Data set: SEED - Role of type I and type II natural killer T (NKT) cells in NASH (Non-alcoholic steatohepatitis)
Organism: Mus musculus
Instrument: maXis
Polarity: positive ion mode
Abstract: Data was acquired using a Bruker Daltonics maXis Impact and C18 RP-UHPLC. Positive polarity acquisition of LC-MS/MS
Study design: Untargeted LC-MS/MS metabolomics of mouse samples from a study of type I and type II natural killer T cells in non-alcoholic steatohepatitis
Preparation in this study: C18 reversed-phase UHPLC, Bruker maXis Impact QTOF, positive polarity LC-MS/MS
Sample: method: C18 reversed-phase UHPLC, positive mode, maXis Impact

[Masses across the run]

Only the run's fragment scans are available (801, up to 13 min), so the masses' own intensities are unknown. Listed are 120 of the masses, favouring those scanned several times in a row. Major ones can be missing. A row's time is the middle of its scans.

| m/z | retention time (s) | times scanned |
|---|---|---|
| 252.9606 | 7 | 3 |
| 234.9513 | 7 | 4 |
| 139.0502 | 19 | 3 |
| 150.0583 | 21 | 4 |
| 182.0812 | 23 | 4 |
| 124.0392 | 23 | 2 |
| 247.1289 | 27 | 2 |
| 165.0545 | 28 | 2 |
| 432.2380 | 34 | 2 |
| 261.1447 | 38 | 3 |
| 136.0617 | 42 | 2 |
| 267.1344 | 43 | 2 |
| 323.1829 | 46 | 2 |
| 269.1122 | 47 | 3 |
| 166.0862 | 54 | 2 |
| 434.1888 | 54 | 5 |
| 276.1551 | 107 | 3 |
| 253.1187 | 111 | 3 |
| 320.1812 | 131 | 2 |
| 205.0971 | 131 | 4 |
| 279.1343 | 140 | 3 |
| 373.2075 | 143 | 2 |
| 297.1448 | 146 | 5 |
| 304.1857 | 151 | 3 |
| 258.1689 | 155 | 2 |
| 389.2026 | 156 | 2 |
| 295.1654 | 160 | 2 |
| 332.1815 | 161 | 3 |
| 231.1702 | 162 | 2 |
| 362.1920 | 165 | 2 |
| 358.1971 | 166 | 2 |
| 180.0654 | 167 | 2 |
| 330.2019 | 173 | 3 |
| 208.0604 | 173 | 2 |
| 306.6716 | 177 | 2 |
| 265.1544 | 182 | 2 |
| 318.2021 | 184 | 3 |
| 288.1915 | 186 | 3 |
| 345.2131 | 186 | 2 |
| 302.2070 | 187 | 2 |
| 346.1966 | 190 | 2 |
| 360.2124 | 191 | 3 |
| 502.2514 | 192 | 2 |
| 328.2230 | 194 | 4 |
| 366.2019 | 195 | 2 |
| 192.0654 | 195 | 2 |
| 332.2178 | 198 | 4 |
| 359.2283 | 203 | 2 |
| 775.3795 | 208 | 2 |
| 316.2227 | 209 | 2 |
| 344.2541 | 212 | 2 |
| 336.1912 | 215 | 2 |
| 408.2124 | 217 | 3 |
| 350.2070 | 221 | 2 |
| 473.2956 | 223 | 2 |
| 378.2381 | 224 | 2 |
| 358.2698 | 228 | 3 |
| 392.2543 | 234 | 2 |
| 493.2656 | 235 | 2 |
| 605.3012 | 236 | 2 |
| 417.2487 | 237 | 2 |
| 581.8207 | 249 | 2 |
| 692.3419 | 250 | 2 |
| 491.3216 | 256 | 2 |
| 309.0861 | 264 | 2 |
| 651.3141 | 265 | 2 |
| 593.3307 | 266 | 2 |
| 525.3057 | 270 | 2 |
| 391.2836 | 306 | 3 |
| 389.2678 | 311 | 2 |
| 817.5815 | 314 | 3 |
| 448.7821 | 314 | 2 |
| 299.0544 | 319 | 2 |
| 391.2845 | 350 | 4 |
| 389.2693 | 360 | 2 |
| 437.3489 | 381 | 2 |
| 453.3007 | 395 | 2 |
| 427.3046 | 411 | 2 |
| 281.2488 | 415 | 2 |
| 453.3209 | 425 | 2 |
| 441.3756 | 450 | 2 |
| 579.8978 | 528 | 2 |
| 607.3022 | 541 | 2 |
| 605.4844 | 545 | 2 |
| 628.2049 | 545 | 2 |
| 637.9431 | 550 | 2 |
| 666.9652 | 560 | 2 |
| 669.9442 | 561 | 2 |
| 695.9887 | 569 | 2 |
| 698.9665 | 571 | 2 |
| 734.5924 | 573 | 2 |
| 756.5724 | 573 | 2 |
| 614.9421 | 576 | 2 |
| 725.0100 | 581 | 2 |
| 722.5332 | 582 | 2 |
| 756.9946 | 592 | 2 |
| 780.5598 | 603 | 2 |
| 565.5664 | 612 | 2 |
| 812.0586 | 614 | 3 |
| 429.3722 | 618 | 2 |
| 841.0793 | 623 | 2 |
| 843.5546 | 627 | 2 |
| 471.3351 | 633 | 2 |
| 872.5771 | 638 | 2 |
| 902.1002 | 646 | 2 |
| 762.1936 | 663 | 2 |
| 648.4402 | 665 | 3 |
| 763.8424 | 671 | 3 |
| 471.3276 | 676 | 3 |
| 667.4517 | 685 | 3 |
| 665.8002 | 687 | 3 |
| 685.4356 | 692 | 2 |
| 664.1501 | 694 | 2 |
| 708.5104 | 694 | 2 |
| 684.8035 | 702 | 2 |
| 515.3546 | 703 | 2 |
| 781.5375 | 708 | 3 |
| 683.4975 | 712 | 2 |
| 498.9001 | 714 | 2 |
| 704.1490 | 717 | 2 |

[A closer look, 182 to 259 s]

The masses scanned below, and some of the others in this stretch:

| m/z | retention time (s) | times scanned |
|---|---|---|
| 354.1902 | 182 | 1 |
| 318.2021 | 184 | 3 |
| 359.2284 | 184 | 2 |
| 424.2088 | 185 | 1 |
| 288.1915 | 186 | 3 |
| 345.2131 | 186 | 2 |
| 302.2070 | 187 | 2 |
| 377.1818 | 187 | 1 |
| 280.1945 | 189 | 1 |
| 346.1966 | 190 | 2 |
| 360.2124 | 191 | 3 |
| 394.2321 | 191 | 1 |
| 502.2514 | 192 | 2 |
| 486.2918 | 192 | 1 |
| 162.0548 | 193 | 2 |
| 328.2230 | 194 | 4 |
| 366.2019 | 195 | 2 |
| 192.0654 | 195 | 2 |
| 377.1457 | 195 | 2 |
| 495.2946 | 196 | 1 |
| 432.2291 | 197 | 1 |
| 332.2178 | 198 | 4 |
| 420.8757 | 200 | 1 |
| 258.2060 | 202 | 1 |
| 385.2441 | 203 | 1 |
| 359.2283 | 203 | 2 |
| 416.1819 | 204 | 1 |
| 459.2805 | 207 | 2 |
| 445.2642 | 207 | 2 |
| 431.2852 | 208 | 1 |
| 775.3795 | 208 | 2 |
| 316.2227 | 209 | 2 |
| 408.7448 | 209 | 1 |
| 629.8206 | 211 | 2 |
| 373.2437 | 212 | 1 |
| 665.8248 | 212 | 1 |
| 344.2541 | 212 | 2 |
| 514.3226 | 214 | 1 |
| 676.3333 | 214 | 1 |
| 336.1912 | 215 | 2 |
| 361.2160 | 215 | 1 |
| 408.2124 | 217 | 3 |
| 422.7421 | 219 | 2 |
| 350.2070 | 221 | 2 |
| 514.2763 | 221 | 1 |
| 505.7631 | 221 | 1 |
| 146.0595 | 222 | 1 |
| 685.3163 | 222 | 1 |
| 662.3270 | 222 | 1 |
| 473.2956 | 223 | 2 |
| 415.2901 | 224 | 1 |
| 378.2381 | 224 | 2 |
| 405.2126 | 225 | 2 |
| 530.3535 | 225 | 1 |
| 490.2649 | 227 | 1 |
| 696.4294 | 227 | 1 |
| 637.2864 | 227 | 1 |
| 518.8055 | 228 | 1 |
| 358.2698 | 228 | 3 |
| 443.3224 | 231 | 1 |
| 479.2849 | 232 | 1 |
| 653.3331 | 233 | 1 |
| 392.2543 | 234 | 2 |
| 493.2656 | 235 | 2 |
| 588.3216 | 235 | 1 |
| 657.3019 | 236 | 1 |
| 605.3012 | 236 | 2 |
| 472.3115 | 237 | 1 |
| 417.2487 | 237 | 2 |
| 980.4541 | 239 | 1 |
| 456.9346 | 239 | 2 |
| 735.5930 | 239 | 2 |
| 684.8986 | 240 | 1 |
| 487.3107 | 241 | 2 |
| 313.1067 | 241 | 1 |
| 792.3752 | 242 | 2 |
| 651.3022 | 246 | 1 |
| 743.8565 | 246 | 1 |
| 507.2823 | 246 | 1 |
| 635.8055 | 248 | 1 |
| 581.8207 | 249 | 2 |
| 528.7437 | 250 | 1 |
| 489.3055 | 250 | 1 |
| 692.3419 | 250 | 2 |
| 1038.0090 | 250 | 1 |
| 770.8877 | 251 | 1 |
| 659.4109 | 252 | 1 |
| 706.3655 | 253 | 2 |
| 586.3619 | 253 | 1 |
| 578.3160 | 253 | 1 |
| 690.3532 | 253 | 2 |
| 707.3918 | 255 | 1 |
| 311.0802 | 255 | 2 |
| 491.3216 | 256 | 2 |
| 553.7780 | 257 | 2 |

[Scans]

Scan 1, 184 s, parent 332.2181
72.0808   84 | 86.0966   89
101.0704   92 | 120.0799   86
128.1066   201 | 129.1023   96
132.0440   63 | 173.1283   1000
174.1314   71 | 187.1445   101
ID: Tentative composition C15H30N3O5+.
Possible structures for C15H29N3O5 [M+H]+ (probability):
  Thr-Val-Leu, CC(C)CC(NC(=O)C(NC(=O)C(N)C(C)O)C(C)C)C(=O)O (0.12)
  Thr-Val-Ile, CCC(C)C(NC(=O)C(NC(=O)C(N)C(C)O)C(C)C)C(=O)O (0.04)
  Ser-Ile-Ile, CCC(C)C(NC(=O)C(NC(=O)C(N)CO)C(C)CC)C(=O)O (0.03)
  not listed (0.81)
Annotated peaks:
  72.0808 C4H10N+
  86.0966 C5H12N+
  101.0704 C4H9N2O+
  128.1066 C7H14NO+
  129.1023 C6H13N2O+
  132.0440 C8H6NO+
  173.1283 C8H17N2O2+
  187.1445 C9H19N2O2+

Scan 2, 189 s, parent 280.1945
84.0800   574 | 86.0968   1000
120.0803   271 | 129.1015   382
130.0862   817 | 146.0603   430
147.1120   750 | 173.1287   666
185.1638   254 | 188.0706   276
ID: Low-mass fragments fit 86.0968 C5H12N+.

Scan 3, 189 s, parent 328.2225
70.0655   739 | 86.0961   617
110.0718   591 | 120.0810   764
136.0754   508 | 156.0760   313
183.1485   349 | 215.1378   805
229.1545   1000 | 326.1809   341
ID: Tentatively CCC(C)C(NC(=O)C1CCCN1C(=O)C(N)C(C)C)C(=O)O or a related isomer (C16H29N3O4, [M+H]+).
Possible structures for C16H29N3O4 [M+H]+ (probability):
  CCC(C)C(NC(=O)C1CCCN1C(=O)C(N)C(C)C)C(=O)O (0.32)
  Diprotin B, CC(C)CC(NC(=O)C1CCCN1C(=O)C(N)C(C)C)C(=O)O (0.21)
  Ile-Pro-Val, CCC(C)C(N)C(=O)N1CCCC1C(=O)NC(C(=O)O)C(C)C (0.04)
  not listed (0.43)
Annotated peaks:
  70.0655 C4H8N+
  86.0961 C5H12N+
  110.0718 C5H8N3+
  136.0754 C8H10NO+
  156.0760 C6H10N3O2+
  183.1485 C10H19N2O+
  215.1378 C10H19N2O3+
  229.1545 C11H21N2O3+ (C5H9NO lost)

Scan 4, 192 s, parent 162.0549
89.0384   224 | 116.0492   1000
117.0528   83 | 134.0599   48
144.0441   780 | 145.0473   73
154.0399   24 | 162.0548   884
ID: Ion C9H8NO2+, likely [M+H]+ of C9H7NO2; structure open. Class: Quinolines and derivatives.
Annotated peaks:
  89.0384 C7H5+ (C2H3NO2 lost)
  116.0492 C8H6N+ (CH2O2 lost)
  134.0599 C8H8NO+ (CO lost)
  144.0441 C9H6NO+ (H2O lost)
  162.0548 C9H8NO2+ (precursor)

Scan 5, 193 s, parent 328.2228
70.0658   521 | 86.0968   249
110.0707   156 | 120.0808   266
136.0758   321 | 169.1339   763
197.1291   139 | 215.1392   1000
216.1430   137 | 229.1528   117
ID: Tentative composition C16H30N3O4+.
Possible structures for C16H29N3O4 [M+H]+ (probability):
  CCC(C)C(NC(=O)C1CCCN1C(=O)C(N)C(C)C)C(=O)O (0.05)
  Diprotin B, CC(C)CC(NC(=O)C1CCCN1C(=O)C(N)C(C)C)C(=O)O (0.05)
  Ile-Pro-Val, CCC(C)C(N)C(=O)N1CCCC1C(=O)NC(C(=O)O)C(C)C (0.05)
  not listed (0.85)
Annotated peaks:
  70.0658 C4H8N+
  86.0968 C5H12N+
  110.0707 C5H8N3+
  136.0758 C8H10NO+
  169.1339 C9H17N2O+
  197.1291 C10H17N2O2+
  215.1392 C10H19N2O3+
  229.1528 C11H21N2O3+ (C5H9NO lost)

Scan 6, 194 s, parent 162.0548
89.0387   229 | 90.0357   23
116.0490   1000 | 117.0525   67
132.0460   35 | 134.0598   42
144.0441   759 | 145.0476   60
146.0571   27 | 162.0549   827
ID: Ion C9H8NO2+, likely [M+H]+ of C9H7NO2; structure open.
Possible structures for C9H7NO2 [M+H]+ (probability):
  2,4-Quinolinediol, Oc1cc(O)c2ccccc2n1 (0.21)
  2,8-Quinolinediol, O=c1ccc2cccc(O)c2[nH]1 (0.06)
  quinoline-2,6-diol, Oc1ccc2nc(O)ccc2c1 (0.04)
  7-hydroxy-1H-quinolin-2-one, O=c1ccc2ccc(O)cc2[nH]1 (0.04)
  not listed (0.65)
Annotated peaks:
  89.0387 C7H5+ (C2H3NO2 lost)
  116.0490 C8H6N+ (CH2O2 lost)
  134.0598 C8H8NO+ (CO lost)
  144.0441 C9H6NO+ (H2O lost)
  162.0549 C9H8NO2+ (precursor)

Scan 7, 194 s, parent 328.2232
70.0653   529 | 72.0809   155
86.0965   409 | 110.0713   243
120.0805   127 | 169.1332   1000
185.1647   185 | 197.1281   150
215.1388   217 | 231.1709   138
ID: Ion C16H30N3O4+, likely [M+H]+ of C16H29N3O4; structure open.
Possible structures for C16H29N3O4 [M+H]+ (probability):
  Pro-Val-Ile, CCC(C)C(NC(=O)C(NC(=O)C1CCCN1)C(C)C)C(=O)O (0.20)
  not listed (0.80)
Annotated peaks:
  70.0653 C4H8N+
  72.0809 C4H10N+
  86.0965 C5H12N+
  110.0713 C5H8N3+
  169.1332 C9H17N2O+
  185.1647 C10H21N2O+
  197.1281 C10H17N2O2+
  215.1388 C10H19N2O3+
  231.1709 C11H23N2O3+ (C5H7NO lost)

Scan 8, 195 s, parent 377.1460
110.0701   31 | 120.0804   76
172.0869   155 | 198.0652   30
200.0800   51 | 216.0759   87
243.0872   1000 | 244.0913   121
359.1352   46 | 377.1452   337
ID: Tentative: Riboflavin (C17H20N4O6, [M+H]+), OCC(O)C(O)C(O)Cn1c2nc(=O)[nH]c(=O)c-2nc2cc(C)c(C)cc21, or a close isomer. Class: Organoheterocyclic compounds > Pteridines and derivatives.
Annotated peaks:
  172.0869 C10H10N3+
  198.0652 C11H8N3O+
  359.1352 C17H19N4O5+ (H2O lost)
  377.1452 C17H21N4O6+ (precursor)

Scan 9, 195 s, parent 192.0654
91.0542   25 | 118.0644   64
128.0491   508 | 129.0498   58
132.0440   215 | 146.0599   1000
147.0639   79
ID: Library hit: (2-oxo-2,3-dihydro-1H-indol-3-yl)acetic acid; C10H9NO3; [M+H]+; O=C(O)CC1C(=O)Nc2ccccc21. Alternative with the same formula: 2-oxo-1,2,3,4-tetrahydroquinoline-4-carboxylic acid (O=C1CC(C(=O)O)c2ccccc2N1).
Annotated peaks:
  91.0542 C7H7+
  118.0644 C8H8N+ (C2H2O3 lost)
  128.0491 C9H6N+ (CH2O2 + H2O lost)
  132.0440 C8H6NO+ (C2H4O2 lost)
  146.0599 C9H8NO+ (CH2O2 lost)

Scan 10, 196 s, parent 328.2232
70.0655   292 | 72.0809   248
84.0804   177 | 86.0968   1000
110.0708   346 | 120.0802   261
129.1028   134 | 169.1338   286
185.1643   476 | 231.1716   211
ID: Ion C16H30N3O4+, likely [M+H]+ of C16H29N3O4; structure open.
Annotated peaks:
  70.0655 C4H8N+
  72.0809 C4H10N+
  84.0804 C5H10N+
  86.0968 C5H12N+
  110.0708 C5H8N3+
  129.1028 C6H13N2O+
  169.1338 C9H17N2O+
  185.1643 C10H21N2O+
  231.1716 C11H23N2O3+ (C5H7NO lost)

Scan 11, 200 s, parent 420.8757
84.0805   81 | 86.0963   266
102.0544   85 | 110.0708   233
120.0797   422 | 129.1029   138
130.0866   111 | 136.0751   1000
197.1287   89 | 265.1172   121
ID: Low-mass fragments fit 130.0866 C6H12NO2+, 129.1029 C6H13N2O+, 102.0544 C4H8NO2+, 86.0963 C5H12N+, 84.0805 C5H10N+.

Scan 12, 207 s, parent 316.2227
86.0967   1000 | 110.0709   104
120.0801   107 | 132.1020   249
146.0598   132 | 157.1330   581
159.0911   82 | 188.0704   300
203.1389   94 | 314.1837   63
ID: Ion C15H30N3O4+, likely [M+H]+ of C15H29N3O4; structure open.
Possible structures for C15H29N3O4 [M+H]+ (probability):
  Leu-Ala-Leu, CC(C)CC(N)C(=O)NC(C)C(=O)NC(CC(C)C)C(=O)O (0.13)
  Leu-Ala-Ile, CCC(C)C(NC(=O)C(C)NC(=O)C(N)CC(C)C)C(=O)O (0.04)
  Ile-Ala-Leu, CCC(C)C(N)C(=O)NC(C)C(=O)NC(CC(C)C)C(=O)O (0.04)
  Ile-Ala-Ile, CCC(C)C(N)C(=O)NC(C)C(=O)NC(C(=O)O)C(C)CC (0.03)
  not listed (0.76)
Annotated peaks:
  86.0967 C5H12N+
  110.0709 C5H8N3+
  132.1020 C6H14NO2+
  146.0598 C9H8NO+
  157.1330 C8H17N2O+
  159.0911 C10H11N2+
  203.1389 C9H19N2O3+

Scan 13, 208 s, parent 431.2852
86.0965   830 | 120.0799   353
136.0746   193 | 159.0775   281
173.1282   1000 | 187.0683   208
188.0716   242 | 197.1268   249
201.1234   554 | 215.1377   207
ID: Ion C20H39N4O6+, likely [M+H]+ of C20H38N4O6; structure open.
Annotated peaks:
  86.0965 C5H12N+
  136.0746 C8H10NO+
  173.1282 C8H17N2O2+
  188.0716 C11H10NO2+
  197.1268 C10H17N2O2+
  201.1234 C9H17N2O3+
  215.1377 C10H19N2O3+

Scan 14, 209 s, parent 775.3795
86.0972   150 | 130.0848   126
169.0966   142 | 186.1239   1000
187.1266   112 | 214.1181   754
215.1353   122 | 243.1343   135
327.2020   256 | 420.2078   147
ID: Low-mass fragments fit 86.0972 C5H12N+.

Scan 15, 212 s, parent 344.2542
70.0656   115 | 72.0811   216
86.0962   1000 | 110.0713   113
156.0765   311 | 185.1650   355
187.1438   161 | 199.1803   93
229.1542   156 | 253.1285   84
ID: Ion C17H34N3O4+, likely [M+H]+ of C17H33N3O4; structure open. Class: Polypeptides.
Possible structures for C17H33N3O4 [M+H]+ (probability):
  Val-Ile-Ile, CCC(C)C(NC(=O)C(NC(=O)C(N)C(C)C)C(C)CC)C(=O)O (0.06)
  Val-Ile-Leu, CCC(C)C(NC(=O)C(N)C(C)C)C(=O)NC(CC(C)C)C(=O)O (0.04)
  Val-Leu-Ile, CCC(C)C(NC(=O)C(CC(C)C)NC(=O)C(N)C(C)C)C(=O)O (0.03)
  not listed (0.87)
Annotated peaks:
  70.0656 C4H8N+
  72.0811 C4H10N+
  86.0962 C5H12N+
  110.0713 C5H8N3+
  156.0765 C6H10N3O2+
  185.1650 C10H21N2O+
  187.1438 C9H19N2O2+
  199.1803 C11H23N2O+
  229.1542 C11H21N2O3+

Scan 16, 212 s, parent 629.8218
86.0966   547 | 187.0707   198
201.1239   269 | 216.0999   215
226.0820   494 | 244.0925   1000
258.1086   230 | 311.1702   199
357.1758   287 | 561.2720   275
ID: Low-mass fragments fit 86.0966 C5H12N+.

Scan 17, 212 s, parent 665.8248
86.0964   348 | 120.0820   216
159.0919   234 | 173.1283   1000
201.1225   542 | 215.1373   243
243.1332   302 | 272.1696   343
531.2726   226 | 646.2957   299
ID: Low-mass fragments fit 86.0964 C5H12N+.

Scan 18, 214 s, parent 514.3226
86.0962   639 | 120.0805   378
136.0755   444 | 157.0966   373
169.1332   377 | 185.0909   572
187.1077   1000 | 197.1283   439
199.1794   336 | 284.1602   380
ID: Low-mass fragments fit 86.0962 C5H12N+.

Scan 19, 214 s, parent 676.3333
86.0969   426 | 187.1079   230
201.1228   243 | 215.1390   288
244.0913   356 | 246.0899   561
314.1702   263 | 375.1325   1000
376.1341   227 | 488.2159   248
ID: Low-mass fragments fit 86.0969 C5H12N+.

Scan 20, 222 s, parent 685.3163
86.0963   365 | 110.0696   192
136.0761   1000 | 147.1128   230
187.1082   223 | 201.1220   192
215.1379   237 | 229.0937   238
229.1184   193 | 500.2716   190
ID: Low-mass fragments fit 136.0761 C8H10NO+, 86.0963 C5H12N+.

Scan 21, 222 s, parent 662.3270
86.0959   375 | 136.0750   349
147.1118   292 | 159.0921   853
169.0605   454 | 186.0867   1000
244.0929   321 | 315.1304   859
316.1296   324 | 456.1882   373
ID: Low-mass fragments fit 147.1118 C6H15N2O2+, 86.0959 C5H12N+.

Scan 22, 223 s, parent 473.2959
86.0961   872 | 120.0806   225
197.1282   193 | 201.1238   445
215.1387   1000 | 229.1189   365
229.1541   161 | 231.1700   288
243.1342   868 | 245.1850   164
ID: Ion C22H41N4O7+, likely [M+H]+ of C22H40N4O7; structure open.
Annotated peaks:
  86.0961 C5H12N+
  197.1282 C10H17N2O2+
  201.1238 C9H17N2O3+
  215.1387 C10H19N2O3+
  229.1189 C10H17N2O4+
  229.1541 C11H21N2O3+
  231.1700 C11H23N2O3+
  243.1342 C11H19N2O4+
  245.1850 C12H25N2O3+

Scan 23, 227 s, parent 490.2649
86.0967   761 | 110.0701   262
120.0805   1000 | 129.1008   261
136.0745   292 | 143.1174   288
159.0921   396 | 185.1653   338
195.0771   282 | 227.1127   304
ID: Ion C24H36N5O6+, likely [M+H]+ of C24H35N5O6; structure open. This scan alone may not settle the call.
Annotated peaks:
  86.0967 C5H12N+
  110.0701 C5H8N3+
  143.1174 C7H15N2O+
  159.0921 C10H11N2+
  185.1653 C10H21N2O+
  195.0771 C9H11N2O3+
  227.1127 C9H15N4O3+

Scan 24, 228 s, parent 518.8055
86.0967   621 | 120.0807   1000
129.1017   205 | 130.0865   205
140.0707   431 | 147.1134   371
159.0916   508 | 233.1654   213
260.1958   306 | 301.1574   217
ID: Low-mass fragments fit 130.0865 C6H12NO2+, 86.0967 C5H12N+.

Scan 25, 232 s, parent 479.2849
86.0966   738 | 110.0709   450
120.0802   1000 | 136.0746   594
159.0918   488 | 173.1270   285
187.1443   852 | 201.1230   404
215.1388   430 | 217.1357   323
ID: Ion C24H39N4O6+, likely [M+H]+ of C24H38N4O6; structure open. Class: Polypeptides.
Annotated peaks:
  86.0966 C5H12N+
  110.0709 C5H8N3+
  136.0746 C8H10NO+
  159.0918 C10H11N2+
  173.1270 C8H17N2O2+
  187.1443 C9H19N2O2+
  201.1230 C9H17N2O3+
  215.1388 C10H19N2O3+

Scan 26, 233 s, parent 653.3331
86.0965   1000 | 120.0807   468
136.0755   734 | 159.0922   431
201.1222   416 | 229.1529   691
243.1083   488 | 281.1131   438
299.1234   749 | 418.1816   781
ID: Low-mass fragments fit 86.0965 C5H12N+.

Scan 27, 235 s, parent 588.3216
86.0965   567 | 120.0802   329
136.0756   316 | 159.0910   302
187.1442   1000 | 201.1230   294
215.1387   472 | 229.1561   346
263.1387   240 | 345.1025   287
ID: Low-mass fragments fit 159.0910 C10H11N2+, 86.0965 C5H12N+.

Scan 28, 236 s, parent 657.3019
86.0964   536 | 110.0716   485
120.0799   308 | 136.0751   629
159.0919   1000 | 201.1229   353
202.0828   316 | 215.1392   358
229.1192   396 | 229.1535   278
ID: Low-mass fragments fit 86.0964 C5H12N+.

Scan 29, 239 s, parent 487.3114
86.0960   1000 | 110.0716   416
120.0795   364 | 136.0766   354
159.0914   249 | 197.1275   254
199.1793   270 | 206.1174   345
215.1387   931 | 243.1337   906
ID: Ion C23H43N4O7+, likely [M+H]+ of C23H42N4O7; structure open.
Annotated peaks:
  86.0960 C5H12N+
  110.0716 C5H8N3+
  136.0766 C8H10NO+
  159.0914 C10H11N2+
  197.1275 C10H17N2O2+
  199.1793 C11H23N2O+
  206.1174 C12H16NO2+
  215.1387 C10H19N2O3+
  243.1337 C11H19N2O4+

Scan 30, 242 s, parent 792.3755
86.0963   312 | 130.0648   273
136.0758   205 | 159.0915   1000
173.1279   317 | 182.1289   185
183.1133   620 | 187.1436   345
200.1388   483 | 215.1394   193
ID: Low-mass fragments fit 130.0648 C9H8N+, 86.0963 C5H12N+.

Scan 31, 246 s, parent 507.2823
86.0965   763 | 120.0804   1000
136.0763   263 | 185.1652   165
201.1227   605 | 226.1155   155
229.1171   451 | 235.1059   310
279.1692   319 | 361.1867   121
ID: Ion C25H39N4O7+, likely [M+H]+ of C25H38N4O7; structure open. This scan alone may not settle the call.
Annotated peaks:
  86.0965 C5H12N+
  136.0763 C8H10NO+
  185.1652 C10H21N2O+
  201.1227 C9H17N2O3+
  229.1171 C10H17N2O4+
  235.1059 C12H15N2O3+
  279.1692 C15H23N2O3+
  361.1867 C18H25N4O4+

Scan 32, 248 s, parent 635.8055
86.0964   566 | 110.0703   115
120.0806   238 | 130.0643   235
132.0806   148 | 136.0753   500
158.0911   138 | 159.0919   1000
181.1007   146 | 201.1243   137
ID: Low-mass fragments fit 132.0806 C9H10N+, 130.0643 C9H8N+, 86.0964 C5H12N+.

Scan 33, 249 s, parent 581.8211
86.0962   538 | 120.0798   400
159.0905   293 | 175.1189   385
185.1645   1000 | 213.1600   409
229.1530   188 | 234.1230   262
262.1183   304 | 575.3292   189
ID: Low-mass fragments fit 86.0962 C5H12N+.

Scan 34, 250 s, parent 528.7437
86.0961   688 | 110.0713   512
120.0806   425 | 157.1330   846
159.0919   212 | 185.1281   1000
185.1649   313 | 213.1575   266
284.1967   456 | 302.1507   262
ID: Low-mass fragments fit 86.0961 C5H12N+.

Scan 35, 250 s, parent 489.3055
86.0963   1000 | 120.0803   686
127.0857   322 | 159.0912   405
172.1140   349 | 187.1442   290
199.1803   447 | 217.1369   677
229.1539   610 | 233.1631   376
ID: Ion C26H41N4O5+, likely [M+H]+ of C26H40N4O5; structure open.
Annotated peaks:
  86.0963 C5H12N+
  127.0857 C6H11N2O+
  159.0912 C10H11N2+
  187.1442 C9H19N2O2+
  199.1803 C11H23N2O+
  229.1539 C11H21N2O3+
  233.1631 C14H21N2O+

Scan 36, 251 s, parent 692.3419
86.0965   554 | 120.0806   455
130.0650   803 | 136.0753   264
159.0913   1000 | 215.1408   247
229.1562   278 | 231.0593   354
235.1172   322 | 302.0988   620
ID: Low-mass fragments fit 159.0913 C10H11N2+, 130.0650 C9H8N+, 86.0965 C5H12N+.

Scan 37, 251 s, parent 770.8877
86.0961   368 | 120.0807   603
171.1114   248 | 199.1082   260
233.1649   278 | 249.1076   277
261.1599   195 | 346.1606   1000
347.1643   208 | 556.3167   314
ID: Low-mass fragments fit 86.0961 C5H12N+.

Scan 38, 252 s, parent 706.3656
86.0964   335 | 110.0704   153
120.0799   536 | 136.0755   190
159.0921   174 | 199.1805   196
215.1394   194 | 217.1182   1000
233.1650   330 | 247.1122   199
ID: Ion C43H49FN3O5+; neutral C43H48FN3O5, RDBE 21; structure open.
Annotated peaks:
  86.0964 C5H12N+
  110.0704 C5H8N3+
  199.1805 C11H23N2O+
  215.1394 C10H19N2O3+
  217.1182 C9H17N2O4+

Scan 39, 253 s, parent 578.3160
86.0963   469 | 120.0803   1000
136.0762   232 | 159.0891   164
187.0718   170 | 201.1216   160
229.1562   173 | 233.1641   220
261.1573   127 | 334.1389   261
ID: Ion C28H44N5O8+, likely [M+H]+ of C28H43N5O8; structure open. Class: Polypeptides.
Annotated peaks:
  86.0963 C5H12N+
  136.0762 C8H10NO+
  187.0718 C7H11N2O4+
  229.1562 C14H19N3+•
  233.1641 C14H21N2O+
  334.1389 C16H20N3O5+

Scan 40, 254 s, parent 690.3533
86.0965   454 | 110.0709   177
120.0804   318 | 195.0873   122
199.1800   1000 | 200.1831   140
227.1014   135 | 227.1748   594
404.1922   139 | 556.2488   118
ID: Low-mass fragments fit 86.0965 C5H12N+.

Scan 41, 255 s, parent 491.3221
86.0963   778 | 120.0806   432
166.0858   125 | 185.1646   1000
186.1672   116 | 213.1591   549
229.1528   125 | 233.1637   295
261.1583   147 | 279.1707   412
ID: Ion C26H43N4O5+, likely [M+H]+ of C26H42N4O5; structure open. Class: Polypeptides.
Annotated peaks:
  86.0963 C5H12N+
  166.0858 C9H12NO2+
  185.1646 C10H21N2O+
  213.1591 C11H21N2O2+
  229.1528 C11H21N2O3+
  233.1637 C14H21N2O+
  261.1583 C15H21N2O2+
  279.1707 C15H23N2O3+

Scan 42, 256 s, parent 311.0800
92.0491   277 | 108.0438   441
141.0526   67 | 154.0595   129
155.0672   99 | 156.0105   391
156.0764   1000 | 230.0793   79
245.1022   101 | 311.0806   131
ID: [M+H]+, C12H14N4O4S, COc1cc(NS(=O)(=O)c2ccc(N)cc2)nc(OC)n1, Sulfadimethoxine [level 2] The isomer Sulfadoxine (COc1ncnc(NS(=O)(=O)c2ccc(N)cc2)c1OC) fits about as well. Belongs to Benzenoids / Benzene and substituted derivatives.
Annotated peaks:
  92.0491 C6H6N+
  108.0438 C6H6NO+
  156.0105 C6H6NO2S+
  156.0764 C6H10N3O2+
  245.1022 C12H13N4O2+ (H2O2S lost)
  311.0806 C12H15N4O4S+ (precursor)

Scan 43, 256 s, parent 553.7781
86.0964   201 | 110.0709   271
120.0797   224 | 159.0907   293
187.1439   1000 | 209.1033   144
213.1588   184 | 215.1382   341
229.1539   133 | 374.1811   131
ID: Low-mass fragments fit 86.0964 C5H12N+.

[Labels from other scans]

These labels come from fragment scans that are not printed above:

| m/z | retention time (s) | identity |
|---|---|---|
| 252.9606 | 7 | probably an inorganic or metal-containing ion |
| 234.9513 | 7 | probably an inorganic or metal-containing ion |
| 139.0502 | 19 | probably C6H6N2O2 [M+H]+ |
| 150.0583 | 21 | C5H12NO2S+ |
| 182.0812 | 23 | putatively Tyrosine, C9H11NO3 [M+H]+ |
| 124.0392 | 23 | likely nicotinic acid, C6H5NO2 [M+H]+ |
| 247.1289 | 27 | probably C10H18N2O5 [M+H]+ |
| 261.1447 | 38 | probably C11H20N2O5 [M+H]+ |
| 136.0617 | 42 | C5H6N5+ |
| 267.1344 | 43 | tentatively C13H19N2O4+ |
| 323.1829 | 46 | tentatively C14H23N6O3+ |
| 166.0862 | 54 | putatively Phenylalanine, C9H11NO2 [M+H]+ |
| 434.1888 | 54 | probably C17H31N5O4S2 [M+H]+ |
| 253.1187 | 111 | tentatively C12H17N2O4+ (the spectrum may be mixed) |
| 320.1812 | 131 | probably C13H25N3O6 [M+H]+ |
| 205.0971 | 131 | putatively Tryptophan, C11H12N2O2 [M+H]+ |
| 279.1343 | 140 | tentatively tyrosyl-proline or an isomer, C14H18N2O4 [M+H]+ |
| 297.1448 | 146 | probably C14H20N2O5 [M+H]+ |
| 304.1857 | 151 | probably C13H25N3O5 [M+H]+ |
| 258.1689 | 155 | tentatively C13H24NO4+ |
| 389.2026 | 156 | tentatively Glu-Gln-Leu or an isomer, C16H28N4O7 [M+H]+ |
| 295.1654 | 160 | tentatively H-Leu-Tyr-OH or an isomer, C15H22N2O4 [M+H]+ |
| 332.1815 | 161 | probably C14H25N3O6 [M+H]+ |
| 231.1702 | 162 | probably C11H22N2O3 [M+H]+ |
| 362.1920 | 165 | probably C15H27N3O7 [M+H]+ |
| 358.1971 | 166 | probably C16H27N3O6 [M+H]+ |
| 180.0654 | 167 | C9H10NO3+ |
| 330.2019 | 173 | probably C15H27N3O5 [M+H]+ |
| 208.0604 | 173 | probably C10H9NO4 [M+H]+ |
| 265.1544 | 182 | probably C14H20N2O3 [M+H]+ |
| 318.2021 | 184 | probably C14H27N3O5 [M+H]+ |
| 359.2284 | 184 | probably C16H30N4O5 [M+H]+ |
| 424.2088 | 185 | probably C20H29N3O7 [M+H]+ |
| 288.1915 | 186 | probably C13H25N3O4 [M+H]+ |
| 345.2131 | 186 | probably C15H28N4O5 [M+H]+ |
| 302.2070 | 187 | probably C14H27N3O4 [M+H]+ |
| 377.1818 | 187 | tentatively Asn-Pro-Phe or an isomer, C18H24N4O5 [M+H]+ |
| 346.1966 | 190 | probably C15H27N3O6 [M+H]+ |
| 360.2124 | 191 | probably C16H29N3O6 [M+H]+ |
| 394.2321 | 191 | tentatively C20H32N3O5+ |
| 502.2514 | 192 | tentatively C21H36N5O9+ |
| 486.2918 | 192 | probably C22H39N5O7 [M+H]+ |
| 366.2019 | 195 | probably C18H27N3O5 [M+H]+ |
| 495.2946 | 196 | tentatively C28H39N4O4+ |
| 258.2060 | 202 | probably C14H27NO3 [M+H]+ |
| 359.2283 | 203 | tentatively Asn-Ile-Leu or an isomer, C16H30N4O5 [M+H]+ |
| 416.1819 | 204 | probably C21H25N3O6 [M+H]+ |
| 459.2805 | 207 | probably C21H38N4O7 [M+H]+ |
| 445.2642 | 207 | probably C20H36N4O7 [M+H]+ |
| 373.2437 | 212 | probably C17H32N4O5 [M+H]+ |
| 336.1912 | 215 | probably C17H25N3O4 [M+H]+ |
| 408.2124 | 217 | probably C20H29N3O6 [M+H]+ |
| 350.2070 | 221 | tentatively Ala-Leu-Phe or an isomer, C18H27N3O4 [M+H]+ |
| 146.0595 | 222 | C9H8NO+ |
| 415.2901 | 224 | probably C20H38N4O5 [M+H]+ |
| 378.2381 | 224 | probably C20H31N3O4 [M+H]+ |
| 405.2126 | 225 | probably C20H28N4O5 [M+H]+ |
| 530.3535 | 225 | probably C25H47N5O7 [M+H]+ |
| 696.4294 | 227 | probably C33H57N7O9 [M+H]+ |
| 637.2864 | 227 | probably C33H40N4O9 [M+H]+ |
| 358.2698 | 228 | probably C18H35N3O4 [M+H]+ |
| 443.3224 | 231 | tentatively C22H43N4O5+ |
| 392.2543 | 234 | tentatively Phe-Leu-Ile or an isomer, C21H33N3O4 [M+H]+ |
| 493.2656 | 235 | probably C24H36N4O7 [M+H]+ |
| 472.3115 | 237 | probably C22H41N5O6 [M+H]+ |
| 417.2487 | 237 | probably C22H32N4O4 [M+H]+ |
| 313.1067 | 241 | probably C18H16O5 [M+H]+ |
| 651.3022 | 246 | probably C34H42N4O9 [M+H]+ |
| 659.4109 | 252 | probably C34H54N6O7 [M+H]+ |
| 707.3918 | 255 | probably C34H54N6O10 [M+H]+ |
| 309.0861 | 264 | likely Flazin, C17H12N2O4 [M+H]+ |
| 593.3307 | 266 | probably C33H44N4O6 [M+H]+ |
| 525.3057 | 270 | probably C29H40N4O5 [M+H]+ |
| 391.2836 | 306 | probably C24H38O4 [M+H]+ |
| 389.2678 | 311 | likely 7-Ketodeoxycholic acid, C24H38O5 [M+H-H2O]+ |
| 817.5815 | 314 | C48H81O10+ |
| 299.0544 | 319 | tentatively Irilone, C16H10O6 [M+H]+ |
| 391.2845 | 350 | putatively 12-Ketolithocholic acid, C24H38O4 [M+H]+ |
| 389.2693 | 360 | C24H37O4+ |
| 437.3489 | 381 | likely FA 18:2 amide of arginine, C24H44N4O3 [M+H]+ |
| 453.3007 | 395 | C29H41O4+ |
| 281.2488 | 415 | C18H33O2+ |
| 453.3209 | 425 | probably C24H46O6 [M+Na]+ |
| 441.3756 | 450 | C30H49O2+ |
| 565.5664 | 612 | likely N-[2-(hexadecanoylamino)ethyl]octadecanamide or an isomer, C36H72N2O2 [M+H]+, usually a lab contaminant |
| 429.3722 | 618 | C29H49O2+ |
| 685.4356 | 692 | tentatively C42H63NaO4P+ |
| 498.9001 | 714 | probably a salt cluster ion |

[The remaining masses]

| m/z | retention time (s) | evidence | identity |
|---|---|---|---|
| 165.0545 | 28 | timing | probably [M+H-NH3]+ of the molecule that gives 182.0812 (putatively Tyrosine) |
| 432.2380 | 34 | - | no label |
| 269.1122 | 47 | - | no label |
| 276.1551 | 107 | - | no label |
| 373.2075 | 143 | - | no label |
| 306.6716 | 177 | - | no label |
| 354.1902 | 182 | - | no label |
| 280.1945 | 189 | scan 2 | no label |
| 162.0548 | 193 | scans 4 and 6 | probably C9H7NO2 [M+H]+ |
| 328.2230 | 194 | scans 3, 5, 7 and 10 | tentatively CCC(C)C(NC(=O)C1CCCN1C(=O)C(N)C(C)C)C(=O)O or an isomer, C16H29N3O4 [M+H]+ |
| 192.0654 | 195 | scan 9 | putatively (2-oxo-2,3-dihydro-1H-indol-3-yl)acetic acid or an isomer, C10H9NO3 [M+H]+ |
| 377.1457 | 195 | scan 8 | tentatively Riboflavin or an isomer, C17H20N4O6 [M+H]+ |
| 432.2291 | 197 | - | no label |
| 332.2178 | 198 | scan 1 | tentatively C15H30N3O5+ |
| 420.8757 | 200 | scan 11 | no label |
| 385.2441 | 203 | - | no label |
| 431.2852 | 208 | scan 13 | probably C20H38N4O6 [M+H]+ |
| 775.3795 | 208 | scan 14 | no label |
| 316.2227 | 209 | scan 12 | probably C15H29N3O4 [M+H]+ |
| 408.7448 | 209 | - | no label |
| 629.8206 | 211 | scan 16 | no label |
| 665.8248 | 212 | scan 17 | no label |
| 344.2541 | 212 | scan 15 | probably C17H33N3O4 [M+H]+ |
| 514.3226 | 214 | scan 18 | no label |
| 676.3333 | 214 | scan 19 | no label |
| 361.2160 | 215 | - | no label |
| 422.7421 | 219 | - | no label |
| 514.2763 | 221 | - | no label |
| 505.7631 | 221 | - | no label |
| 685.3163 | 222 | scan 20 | no label |
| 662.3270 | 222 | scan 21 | no label |
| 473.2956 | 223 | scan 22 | probably C22H40N4O7 [M+H]+ |
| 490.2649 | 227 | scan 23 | probably C24H35N5O6 [M+H]+ |
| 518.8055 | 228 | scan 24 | no label |
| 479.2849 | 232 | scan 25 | probably C24H38N4O6 [M+H]+ |
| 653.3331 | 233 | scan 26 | no label |
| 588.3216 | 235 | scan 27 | no label |
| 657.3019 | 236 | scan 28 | no label |
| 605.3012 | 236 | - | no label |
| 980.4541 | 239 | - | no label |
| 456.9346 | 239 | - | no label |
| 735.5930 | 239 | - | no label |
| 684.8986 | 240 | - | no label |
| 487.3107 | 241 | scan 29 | probably C23H42N4O7 [M+H]+ |
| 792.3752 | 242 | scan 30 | no label |
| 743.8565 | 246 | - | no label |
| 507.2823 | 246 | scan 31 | probably C25H38N4O7 [M+H]+ |
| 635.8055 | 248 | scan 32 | no label |
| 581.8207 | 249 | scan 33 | no label |
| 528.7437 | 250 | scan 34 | no label |
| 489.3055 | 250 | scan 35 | probably C26H40N4O5 [M+H]+ |
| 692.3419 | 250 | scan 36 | no label |
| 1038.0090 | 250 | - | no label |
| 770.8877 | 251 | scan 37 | no label |
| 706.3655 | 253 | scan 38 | C43H49FN3O5+ |
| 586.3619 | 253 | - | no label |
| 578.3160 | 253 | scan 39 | probably C28H43N5O8 [M+H]+ |
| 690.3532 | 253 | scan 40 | no label |
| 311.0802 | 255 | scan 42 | putatively Sulfadimethoxine or an isomer, C12H14N4O4S [M+H]+, often an added standard |
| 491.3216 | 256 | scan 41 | probably C26H42N4O5 [M+H]+ |
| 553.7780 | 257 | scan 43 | no label |
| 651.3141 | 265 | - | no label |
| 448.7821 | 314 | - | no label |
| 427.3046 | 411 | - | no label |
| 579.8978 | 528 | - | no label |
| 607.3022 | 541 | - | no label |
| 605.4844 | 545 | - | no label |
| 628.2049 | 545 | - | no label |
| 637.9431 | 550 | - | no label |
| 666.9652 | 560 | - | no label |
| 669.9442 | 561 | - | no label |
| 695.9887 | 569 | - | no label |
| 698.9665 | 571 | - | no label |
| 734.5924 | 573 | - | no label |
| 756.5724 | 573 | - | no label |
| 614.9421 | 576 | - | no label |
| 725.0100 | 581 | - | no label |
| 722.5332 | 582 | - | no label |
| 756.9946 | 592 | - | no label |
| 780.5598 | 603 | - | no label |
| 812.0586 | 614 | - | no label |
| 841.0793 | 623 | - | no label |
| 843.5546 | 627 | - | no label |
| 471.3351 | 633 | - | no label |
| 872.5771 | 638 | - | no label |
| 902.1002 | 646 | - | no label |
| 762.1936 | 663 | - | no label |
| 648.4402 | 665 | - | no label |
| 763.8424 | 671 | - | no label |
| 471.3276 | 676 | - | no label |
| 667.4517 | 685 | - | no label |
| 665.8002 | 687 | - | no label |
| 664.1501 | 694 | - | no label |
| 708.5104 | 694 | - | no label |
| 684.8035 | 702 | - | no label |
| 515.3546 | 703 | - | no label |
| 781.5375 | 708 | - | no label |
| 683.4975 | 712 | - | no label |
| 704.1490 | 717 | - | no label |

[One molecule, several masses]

- At 23 s, 2 masses probably come from one molecule, putatively Tyrosine (C9H11NO3): 182.0812 [M+H]+ and 165.0545 [M+H-NH3]+.